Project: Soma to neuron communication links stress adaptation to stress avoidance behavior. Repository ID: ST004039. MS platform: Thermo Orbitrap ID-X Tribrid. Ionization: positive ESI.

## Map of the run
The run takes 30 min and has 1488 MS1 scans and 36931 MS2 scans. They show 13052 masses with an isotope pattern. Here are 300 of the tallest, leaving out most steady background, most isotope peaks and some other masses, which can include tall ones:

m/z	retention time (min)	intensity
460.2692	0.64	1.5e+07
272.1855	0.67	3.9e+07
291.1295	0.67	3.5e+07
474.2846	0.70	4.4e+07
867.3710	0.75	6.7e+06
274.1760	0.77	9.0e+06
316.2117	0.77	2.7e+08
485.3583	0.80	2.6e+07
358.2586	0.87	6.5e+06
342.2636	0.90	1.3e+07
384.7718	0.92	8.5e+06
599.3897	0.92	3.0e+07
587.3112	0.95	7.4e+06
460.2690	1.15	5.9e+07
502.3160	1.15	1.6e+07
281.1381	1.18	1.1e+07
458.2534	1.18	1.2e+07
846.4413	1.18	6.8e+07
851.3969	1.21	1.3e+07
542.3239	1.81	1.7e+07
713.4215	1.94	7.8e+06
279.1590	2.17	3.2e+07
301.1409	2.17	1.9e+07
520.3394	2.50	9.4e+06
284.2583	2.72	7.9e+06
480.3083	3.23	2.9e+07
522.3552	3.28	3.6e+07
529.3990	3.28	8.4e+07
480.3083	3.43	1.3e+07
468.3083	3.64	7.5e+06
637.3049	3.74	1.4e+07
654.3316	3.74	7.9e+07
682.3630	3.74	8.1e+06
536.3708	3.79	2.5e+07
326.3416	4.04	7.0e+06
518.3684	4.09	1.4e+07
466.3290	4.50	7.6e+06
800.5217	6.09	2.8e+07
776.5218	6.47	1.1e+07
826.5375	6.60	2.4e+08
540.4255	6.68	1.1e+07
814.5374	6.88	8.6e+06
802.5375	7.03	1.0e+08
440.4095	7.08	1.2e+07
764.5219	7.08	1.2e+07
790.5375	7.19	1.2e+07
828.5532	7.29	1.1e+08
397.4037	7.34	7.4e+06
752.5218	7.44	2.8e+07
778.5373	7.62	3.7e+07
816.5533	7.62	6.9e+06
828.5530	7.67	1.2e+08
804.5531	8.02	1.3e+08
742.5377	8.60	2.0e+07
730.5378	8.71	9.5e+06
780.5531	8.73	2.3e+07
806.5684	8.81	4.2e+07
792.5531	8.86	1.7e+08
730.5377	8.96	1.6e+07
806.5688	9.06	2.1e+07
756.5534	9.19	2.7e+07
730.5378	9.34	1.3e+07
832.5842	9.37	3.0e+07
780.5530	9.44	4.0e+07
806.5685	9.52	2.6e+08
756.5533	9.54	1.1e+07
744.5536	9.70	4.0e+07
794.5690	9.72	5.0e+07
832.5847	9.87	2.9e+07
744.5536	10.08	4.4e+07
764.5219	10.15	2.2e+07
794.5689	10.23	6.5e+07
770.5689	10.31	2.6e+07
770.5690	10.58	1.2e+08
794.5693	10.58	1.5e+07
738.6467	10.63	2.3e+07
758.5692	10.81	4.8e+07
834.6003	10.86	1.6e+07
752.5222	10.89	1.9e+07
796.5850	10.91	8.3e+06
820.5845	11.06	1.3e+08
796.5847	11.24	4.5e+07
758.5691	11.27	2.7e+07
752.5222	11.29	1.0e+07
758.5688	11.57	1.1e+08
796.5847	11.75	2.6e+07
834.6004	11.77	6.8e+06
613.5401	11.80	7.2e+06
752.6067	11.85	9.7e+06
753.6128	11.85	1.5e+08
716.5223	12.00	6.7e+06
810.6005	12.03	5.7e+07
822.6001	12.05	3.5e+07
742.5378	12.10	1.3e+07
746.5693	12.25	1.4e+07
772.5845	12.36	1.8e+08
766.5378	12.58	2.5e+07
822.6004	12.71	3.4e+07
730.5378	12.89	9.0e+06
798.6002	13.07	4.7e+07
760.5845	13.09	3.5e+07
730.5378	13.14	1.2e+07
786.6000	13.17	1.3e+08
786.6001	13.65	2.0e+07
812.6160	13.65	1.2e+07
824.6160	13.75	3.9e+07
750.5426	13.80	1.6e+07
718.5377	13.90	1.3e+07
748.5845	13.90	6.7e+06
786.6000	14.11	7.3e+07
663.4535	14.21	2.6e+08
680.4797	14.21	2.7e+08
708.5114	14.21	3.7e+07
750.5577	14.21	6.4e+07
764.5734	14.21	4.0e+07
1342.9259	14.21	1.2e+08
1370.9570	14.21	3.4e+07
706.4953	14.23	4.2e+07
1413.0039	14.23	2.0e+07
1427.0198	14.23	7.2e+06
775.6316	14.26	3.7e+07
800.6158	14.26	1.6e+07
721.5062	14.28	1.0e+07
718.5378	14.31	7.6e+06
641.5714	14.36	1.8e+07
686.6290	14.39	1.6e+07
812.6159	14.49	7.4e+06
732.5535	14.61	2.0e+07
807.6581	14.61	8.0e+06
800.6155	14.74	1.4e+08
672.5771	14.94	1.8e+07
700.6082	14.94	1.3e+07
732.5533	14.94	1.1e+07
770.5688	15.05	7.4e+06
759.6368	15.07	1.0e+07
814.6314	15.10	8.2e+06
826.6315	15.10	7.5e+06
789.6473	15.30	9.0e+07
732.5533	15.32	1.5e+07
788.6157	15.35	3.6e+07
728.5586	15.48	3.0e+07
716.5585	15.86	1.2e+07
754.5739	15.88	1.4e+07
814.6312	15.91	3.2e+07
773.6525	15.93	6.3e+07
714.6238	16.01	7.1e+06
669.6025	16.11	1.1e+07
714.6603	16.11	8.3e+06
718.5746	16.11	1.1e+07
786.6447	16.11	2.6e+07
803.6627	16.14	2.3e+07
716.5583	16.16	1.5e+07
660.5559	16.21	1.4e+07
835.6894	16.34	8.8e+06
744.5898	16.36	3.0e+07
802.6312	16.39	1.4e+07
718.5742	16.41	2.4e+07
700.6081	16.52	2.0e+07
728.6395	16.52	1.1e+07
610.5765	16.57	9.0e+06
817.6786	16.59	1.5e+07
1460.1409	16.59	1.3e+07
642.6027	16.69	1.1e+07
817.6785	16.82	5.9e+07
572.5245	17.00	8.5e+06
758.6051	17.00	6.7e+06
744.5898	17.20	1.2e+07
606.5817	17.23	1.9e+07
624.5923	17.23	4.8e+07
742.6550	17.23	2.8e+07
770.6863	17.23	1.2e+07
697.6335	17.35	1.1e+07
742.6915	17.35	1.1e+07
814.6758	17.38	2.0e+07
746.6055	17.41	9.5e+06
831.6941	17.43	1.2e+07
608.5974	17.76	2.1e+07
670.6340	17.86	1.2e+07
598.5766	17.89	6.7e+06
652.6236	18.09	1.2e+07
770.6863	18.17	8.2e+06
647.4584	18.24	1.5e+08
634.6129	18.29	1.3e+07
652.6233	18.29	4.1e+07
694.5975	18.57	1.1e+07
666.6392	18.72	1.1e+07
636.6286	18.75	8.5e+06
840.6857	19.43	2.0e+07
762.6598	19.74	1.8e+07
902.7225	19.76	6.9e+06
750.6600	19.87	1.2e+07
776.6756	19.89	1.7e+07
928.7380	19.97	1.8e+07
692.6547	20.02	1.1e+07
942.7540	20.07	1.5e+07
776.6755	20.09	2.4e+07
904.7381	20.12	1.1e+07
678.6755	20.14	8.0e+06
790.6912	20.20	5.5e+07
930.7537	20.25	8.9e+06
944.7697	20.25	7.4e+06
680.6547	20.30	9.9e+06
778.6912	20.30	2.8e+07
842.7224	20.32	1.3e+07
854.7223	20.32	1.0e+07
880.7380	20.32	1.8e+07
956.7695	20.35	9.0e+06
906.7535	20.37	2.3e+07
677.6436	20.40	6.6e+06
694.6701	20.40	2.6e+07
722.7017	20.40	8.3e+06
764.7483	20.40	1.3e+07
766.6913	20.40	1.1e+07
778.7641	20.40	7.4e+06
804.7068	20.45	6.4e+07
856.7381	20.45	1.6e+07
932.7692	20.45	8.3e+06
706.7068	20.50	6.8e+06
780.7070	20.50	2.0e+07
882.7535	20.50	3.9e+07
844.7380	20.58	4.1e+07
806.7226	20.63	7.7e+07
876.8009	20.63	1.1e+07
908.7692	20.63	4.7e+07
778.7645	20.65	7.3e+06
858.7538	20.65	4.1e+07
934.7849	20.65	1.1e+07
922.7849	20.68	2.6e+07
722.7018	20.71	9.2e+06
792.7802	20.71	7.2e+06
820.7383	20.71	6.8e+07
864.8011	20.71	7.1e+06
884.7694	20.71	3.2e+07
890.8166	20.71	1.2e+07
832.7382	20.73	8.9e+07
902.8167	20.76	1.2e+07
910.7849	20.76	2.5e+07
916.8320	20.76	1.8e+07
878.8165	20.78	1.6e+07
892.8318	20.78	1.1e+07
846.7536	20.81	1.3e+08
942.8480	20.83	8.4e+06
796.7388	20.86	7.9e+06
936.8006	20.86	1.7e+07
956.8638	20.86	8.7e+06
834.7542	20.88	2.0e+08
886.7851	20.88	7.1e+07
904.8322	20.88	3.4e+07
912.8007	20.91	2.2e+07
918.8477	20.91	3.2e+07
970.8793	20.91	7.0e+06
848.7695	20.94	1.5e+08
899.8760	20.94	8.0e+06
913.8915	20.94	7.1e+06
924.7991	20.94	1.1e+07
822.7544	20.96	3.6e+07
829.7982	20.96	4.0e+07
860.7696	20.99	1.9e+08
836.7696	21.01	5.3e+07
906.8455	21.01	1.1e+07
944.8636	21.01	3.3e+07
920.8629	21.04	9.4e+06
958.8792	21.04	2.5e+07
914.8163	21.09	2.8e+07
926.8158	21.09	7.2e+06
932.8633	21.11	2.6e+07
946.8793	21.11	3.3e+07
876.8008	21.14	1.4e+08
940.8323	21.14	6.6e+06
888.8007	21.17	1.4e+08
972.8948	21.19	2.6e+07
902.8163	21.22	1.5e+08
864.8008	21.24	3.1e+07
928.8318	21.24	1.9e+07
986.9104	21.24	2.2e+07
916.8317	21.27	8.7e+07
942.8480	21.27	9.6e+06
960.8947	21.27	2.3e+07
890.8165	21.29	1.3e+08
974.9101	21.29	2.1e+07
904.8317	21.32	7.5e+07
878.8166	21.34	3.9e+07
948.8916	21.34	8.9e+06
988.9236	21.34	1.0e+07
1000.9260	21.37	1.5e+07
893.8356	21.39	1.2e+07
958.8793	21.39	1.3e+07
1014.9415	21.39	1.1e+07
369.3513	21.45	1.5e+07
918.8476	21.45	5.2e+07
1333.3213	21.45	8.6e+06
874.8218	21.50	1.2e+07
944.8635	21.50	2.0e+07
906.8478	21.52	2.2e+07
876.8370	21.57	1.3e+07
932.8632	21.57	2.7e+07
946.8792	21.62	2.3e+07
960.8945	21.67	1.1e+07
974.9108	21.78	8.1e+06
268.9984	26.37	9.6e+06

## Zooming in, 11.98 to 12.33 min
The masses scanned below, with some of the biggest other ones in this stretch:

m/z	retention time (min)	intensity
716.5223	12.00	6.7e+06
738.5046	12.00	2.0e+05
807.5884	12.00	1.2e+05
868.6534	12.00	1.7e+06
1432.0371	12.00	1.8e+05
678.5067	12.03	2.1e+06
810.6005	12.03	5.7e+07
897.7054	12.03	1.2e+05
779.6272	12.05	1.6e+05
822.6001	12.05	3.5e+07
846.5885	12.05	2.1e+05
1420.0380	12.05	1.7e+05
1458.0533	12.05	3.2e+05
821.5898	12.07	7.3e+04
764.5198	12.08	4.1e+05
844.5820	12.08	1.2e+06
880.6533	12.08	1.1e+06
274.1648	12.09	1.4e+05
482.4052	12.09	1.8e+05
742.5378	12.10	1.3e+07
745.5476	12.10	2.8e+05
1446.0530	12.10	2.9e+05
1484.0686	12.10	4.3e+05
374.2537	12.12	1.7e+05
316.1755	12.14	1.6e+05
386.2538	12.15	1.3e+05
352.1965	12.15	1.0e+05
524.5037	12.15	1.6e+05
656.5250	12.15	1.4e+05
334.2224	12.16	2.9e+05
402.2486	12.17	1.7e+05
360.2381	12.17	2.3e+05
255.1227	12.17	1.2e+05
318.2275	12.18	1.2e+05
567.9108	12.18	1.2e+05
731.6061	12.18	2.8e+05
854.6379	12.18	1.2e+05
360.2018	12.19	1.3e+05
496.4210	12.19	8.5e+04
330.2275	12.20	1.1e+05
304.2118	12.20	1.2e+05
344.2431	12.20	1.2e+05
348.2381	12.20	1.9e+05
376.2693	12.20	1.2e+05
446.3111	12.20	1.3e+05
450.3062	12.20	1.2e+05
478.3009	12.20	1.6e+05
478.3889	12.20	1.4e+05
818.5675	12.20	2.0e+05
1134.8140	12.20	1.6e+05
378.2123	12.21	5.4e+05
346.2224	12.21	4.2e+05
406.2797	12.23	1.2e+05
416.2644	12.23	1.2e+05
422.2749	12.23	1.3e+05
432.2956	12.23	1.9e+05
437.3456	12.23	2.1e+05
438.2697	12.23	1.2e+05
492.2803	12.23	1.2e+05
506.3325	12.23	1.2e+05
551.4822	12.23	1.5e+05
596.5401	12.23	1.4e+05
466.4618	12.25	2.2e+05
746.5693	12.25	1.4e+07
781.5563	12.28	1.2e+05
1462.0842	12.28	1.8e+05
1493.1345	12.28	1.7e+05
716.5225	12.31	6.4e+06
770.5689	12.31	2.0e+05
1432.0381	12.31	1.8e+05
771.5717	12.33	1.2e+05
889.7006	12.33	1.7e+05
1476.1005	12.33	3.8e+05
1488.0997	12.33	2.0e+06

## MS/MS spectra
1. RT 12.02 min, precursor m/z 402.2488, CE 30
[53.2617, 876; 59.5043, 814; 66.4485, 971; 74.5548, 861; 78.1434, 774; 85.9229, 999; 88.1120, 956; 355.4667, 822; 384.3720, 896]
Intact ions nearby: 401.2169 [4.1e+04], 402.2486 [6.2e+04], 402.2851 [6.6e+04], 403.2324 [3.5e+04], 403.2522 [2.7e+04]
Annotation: Best ion formula, uncertain: C20H36NO7+. Another ion of the same compound would help confirm this. Much of the strong signal is not assigned to this ion. The spectrum may be mixed.

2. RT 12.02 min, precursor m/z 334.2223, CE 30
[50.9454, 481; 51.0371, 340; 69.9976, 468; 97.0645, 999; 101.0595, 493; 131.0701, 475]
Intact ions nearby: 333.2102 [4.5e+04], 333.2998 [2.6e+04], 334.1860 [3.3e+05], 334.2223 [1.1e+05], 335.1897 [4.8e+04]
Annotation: Best ion formula, uncertain: C16H32NO6+. A better scan would help confirm this. The spectrum may be mixed.
Peaks: 131.0701 C6H11O3+ | 101.0595 C5H9O2+ | 97.0645 C6H9O+

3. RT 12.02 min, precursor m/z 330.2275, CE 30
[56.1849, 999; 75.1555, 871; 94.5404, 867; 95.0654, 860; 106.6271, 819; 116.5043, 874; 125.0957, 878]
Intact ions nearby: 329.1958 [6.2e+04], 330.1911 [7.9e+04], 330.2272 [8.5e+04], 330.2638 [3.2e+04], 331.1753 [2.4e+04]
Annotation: Best ion formula, uncertain: C17H32NO5+. A better scan would help confirm this. Much of the strong signal is not assigned to this ion. The spectrum may be mixed.

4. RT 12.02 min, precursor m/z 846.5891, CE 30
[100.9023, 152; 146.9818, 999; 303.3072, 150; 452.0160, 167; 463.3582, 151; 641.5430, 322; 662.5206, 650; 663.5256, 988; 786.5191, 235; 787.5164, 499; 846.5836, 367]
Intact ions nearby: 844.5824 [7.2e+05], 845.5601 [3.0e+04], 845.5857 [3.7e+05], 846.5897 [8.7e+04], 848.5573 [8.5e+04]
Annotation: Best ion formula, uncertain: C47H84NNaO8P+. What was isolated is the M+2 isotope of that ion.

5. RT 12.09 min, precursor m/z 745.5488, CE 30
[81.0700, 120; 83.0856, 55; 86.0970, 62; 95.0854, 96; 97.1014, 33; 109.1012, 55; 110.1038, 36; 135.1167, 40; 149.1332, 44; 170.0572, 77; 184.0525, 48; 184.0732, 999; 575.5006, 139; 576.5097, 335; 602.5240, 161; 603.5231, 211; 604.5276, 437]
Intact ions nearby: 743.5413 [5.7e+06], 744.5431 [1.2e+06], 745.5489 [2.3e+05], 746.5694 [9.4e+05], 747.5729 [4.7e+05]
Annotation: Composition C40H78N2O8P+; not identified further. Another ion of the same compound would help confirm this.
Peaks: 604.5276 C38H70NO4+ | 602.5240 C39H70O4+• | 576.5097 C33H71NO4P+ | 575.5006 C37H67O4+ | 184.0732 C5H15NO4P+ | 170.0572 C4H13NO4P+ | 109.1012 C8H13+ | 95.0854 C7H11+ | 86.0970 C5H12N+ | 83.0856 C6H11+ | 81.0700 C6H9+

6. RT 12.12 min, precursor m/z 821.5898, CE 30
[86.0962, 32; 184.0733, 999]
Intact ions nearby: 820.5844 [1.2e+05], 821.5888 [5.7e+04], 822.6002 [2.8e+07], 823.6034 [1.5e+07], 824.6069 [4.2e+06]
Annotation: Best ion formula, uncertain: C47H83NO8P+.

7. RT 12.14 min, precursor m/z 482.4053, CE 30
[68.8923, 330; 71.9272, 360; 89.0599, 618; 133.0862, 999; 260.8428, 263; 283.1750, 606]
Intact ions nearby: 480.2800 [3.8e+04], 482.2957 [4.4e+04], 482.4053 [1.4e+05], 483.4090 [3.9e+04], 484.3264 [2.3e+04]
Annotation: Tentatively CCCCCCCCCCCCCOCCOCCOCCOCCOCCOCCO or a related isomer (C25H52O7, [M+NH4]+).
Peaks: 283.1750 C12H27O7+
Chance of each structure for C25H52O7 [M+NH4]+: 43% CCCCCCCCCCCCCOCCOCCOCCOCCOCCOCCO | 57% none of these

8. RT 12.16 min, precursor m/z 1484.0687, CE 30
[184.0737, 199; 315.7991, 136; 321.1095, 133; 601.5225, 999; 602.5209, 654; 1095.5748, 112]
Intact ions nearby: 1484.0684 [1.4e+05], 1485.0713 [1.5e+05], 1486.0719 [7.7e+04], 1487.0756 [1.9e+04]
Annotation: Composition C82H153N2O16P2+; not identified further. Another ion of the same compound would help confirm this. Much of the strong signal is not assigned to this ion.

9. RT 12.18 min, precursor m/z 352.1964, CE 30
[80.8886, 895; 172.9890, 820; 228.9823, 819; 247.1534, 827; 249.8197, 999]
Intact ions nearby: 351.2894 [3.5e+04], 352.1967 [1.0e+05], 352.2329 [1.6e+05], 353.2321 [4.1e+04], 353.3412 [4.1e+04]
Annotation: Composition C15H30NO8+; not identified further. Another ion of the same compound would help confirm this. Much of the strong signal is not assigned to this ion. The spectrum may be mixed.

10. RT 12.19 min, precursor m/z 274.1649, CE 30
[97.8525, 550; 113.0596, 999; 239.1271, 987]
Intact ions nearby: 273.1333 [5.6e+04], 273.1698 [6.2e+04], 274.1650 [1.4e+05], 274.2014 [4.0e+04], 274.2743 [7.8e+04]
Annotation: Composition C13H24NO5+; not identified further. A better scan would help confirm this.
Peaks: 239.1271 C13H19O4+ loss of H2O + NH3 | 113.0596 C6H9O2+

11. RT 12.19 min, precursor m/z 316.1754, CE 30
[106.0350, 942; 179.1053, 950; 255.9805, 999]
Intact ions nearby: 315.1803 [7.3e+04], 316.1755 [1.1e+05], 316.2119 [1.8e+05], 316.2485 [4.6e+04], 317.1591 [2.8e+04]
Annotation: Best ion formula, uncertain: C15H26NO6+. A better scan would help confirm this. The spectrum may be mixed.

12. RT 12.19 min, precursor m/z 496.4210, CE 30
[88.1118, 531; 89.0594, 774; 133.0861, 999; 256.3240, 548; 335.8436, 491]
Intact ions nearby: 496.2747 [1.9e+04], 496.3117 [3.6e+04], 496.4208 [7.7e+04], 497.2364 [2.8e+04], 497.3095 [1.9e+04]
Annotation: Best ion formula, uncertain: C26H58NO7+. A better scan would help confirm this.

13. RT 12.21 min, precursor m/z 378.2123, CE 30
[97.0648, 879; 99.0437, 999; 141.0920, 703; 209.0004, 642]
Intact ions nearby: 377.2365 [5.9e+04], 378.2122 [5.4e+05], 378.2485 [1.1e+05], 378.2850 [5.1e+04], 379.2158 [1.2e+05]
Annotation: Best ion formula, uncertain: C17H32NO8+. A better scan would help confirm this.
Peaks: 99.0437 C5H7O2+ | 97.0648 C6H9O+

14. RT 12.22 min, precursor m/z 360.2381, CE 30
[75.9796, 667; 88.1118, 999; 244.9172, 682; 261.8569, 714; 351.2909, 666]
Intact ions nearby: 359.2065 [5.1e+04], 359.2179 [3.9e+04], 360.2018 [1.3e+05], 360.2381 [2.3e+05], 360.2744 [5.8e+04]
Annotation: Best ion formula, uncertain: C18H34NO6+. Another ion of the same compound would help confirm this. Much of the strong signal is not assigned to this ion.

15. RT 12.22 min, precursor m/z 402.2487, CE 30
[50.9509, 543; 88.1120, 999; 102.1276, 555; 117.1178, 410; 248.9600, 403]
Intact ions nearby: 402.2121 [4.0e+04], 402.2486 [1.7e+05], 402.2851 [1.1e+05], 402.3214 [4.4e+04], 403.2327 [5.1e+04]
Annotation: Best ion formula, uncertain: C20H36NO7+. Another ion of the same compound would help confirm this. The spectrum may be mixed.
Peaks: 102.1276 C6H16N+ | 88.1120 C5H14N+

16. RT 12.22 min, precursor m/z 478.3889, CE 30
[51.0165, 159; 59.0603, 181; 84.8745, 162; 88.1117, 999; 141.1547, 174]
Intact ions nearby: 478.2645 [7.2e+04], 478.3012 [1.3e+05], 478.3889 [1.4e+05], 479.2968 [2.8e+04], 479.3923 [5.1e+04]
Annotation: Best ion formula, uncertain: C29H52NO4+. The spectrum may be mixed.
Peaks: 88.1117 C5H14N+

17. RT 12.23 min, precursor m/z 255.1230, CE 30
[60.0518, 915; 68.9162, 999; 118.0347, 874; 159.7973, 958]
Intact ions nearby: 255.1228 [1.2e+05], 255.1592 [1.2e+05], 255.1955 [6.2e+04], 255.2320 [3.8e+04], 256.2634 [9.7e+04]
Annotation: Best ion formula, uncertain: C13H19O5+. A better scan would help confirm this. Much of the strong signal is not assigned to this ion. The spectrum may be mixed.

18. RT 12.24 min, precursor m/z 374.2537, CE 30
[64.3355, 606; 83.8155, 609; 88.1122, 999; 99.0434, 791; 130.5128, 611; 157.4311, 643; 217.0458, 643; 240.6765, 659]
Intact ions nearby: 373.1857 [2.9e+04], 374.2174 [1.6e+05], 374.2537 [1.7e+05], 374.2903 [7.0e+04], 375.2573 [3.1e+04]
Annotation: Best ion formula, uncertain: C19H36NO6+. Much of the strong signal is not assigned to this ion. The spectrum may be mixed.

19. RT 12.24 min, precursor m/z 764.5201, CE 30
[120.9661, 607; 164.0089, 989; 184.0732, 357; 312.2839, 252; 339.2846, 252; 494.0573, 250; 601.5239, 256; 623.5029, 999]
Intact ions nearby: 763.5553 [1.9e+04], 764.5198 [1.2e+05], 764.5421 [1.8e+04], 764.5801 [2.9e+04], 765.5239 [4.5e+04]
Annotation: Best ion formula, uncertain: C41H76NNaO8P+. Class: Glycerophospholipids. A better scan would help confirm this.
Peaks: 623.5029 C37H70NO4P+• | 164.0089 C2H8NNaO4P+

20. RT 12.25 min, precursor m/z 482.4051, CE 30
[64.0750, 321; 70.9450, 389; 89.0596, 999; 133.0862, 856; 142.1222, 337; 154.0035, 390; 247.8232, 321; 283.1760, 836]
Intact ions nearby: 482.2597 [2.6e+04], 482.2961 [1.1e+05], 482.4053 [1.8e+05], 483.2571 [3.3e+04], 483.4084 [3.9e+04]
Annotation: Composition C25H56NO7+; not identified further. A better scan would help confirm this.

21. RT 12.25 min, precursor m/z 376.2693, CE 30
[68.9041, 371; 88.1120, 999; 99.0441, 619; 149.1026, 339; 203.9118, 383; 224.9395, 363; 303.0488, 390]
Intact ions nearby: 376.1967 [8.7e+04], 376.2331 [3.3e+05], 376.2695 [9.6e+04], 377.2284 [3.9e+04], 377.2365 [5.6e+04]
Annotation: Best ion formula, uncertain: C19H38NO6+. A better scan would help confirm this. The spectrum may be mixed.

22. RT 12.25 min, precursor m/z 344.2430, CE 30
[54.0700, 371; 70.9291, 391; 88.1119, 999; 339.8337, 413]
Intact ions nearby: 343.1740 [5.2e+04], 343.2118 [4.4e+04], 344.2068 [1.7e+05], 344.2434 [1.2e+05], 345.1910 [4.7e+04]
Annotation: Best ion formula, uncertain: C18H34NO5+. Much of the strong signal is not assigned to this ion. The spectrum may be mixed.

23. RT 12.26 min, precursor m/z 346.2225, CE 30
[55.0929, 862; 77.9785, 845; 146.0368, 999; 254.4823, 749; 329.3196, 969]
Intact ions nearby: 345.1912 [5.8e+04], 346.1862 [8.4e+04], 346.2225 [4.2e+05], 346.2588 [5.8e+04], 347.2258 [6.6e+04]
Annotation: Best ion formula, uncertain: C17H32NO6+. A better scan would help confirm this. Much of the strong signal is not assigned to this ion.

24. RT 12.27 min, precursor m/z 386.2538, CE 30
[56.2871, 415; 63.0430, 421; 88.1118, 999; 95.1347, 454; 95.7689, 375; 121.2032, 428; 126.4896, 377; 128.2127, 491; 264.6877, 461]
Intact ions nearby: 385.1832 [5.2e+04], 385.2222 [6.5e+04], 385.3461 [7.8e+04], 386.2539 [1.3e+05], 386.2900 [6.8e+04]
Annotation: Best ion formula, uncertain: C20H36NO6+. A better scan would help confirm this. Much of the strong signal is not assigned to this ion. The spectrum may be mixed.

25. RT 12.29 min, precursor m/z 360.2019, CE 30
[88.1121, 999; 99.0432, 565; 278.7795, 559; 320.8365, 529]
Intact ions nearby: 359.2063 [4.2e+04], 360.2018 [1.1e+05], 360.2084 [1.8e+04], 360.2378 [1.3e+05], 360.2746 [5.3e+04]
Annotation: Best ion formula, uncertain: C17H30NO7+. Another ion of the same compound would help confirm this. The spectrum may be mixed.
Peaks: 99.0432 C5H7O2+ | 88.1121 C5H14N+

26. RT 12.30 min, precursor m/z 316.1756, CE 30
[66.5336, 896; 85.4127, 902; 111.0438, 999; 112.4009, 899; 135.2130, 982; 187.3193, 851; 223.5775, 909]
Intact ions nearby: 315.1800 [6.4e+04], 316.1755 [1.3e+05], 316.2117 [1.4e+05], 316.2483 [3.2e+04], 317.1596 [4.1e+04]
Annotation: Best ion formula, uncertain: C15H26NO6+. Another ion of the same compound would help confirm this. Much of the strong signal is not assigned to this ion. The spectrum may be mixed.

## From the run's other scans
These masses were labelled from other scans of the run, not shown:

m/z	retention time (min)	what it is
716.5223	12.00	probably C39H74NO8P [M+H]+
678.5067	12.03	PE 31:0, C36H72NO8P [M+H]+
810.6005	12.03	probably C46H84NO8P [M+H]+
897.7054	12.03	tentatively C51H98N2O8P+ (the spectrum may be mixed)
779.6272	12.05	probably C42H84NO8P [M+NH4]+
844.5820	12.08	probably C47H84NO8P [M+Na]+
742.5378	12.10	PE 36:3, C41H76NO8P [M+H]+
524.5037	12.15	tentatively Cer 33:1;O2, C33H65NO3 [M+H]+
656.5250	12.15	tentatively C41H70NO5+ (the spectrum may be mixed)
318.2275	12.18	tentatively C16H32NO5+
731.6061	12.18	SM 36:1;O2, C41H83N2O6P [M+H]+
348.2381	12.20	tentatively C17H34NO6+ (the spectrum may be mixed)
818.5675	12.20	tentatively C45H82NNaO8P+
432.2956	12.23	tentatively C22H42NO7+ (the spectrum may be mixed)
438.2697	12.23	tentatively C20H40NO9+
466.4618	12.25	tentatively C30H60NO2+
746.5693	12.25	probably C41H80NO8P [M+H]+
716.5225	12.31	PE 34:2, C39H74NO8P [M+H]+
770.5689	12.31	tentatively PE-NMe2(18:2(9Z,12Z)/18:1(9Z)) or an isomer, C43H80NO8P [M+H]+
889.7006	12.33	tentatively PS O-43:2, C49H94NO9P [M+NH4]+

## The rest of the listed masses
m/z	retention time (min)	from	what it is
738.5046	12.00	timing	probably [M+Na]+ of the molecule that gives 716.5223 (C39H74NO8P)
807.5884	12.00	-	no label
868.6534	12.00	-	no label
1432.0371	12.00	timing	probably [2M+H]+ of the molecule that gives 716.5223 (C39H74NO8P)
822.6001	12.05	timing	probably [M+H]+ of the molecule that gives 844.5820 (C47H84NO8P)
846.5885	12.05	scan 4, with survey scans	probably an isotope peak of 844.5820
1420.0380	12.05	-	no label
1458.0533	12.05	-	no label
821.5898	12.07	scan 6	perhaps an isotope peak of C47H83NO8P+
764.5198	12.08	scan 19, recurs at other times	tentatively C41H76NNaO8P+ (perhaps background, or a peak's tail)
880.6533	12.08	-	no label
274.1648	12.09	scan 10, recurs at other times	probably C13H24NO5+ (perhaps background, or a peak's tail)
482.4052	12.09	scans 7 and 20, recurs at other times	tentatively CCCCCCCCCCCCCOCCOCCOCCOCCOCCOCCO or an isomer, C25H52O7 [M+NH4]+, usually a lab contaminant (perhaps background, or a peak's tail)
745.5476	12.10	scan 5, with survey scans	probably an isotope peak of 742.5378, and not the ion that its scan alone suggests
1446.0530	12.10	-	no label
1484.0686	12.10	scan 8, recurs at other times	probably C82H153N2O16P2+ (the spectrum may be mixed) (perhaps background, or a peak's tail)
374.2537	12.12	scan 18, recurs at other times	tentatively C19H36NO6+ (the spectrum may be mixed) (perhaps background, or a peak's tail)
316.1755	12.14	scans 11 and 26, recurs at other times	tentatively C15H26NO6+ (the spectrum may be mixed) (perhaps background, or a peak's tail)
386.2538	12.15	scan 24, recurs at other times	tentatively C20H36NO6+ (the spectrum may be mixed) (perhaps background, or a peak's tail)
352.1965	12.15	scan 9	probably C15H30NO8+ (the spectrum may be mixed)
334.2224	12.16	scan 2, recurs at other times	tentatively C16H32NO6+ (the spectrum may be mixed) (perhaps background, or a peak's tail)
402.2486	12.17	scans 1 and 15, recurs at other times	tentatively C20H36NO7+ (the spectrum may be mixed) (perhaps background, or a peak's tail)
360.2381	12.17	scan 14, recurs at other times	tentatively C18H34NO6+ (the spectrum may be mixed) (perhaps background, or a peak's tail)
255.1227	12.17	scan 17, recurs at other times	tentatively C13H19O5+ (the spectrum may be mixed) (perhaps background, or a peak's tail)
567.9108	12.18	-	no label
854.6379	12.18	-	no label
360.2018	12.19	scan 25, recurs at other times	tentatively C17H30NO7+ (the spectrum may be mixed) (perhaps background, or a peak's tail)
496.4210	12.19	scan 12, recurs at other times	tentatively C26H58NO7+ (perhaps background, or a peak's tail)
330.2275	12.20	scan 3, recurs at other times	tentatively C17H32NO5+ (the spectrum may be mixed) (perhaps background, or a peak's tail)
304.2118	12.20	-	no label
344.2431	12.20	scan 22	tentatively C18H34NO5+ (the spectrum may be mixed)
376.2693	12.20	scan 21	tentatively C19H38NO6+ (the spectrum may be mixed)
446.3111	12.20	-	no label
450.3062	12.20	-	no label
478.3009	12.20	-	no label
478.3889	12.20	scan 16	tentatively C29H52NO4+ (the spectrum may be mixed)
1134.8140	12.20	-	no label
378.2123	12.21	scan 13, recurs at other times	tentatively C17H32NO8+ (perhaps background, or a peak's tail)
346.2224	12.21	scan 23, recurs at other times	tentatively C17H32NO6+ (the spectrum may be mixed) (perhaps background, or a peak's tail)
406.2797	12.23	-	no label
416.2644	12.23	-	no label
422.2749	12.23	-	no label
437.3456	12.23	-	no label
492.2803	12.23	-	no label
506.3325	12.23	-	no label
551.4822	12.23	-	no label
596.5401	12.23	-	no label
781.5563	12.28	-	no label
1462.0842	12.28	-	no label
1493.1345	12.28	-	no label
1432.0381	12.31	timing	probably [2M+H]+ of the molecule that gives 716.5225 (PE 34:2)
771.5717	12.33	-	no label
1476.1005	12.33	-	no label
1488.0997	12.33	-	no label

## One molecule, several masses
- At 12.00 min, 3 masses probably come from one molecule, C39H74NO8P: 716.5223 [M+H]+, 738.5046 [M+Na]+ and 1432.0371 [2M+H]+.
- At 12.08 min, 2 masses probably come from one molecule, C47H84NO8P: 844.5820 [M+Na]+ and 822.6001 [M+H]+.
- At 12.31 min, 2 masses probably come from one molecule, PE 34:2 (C39H74NO8P): 716.5225 [M+H]+ and 1432.0381 [2M+H]+.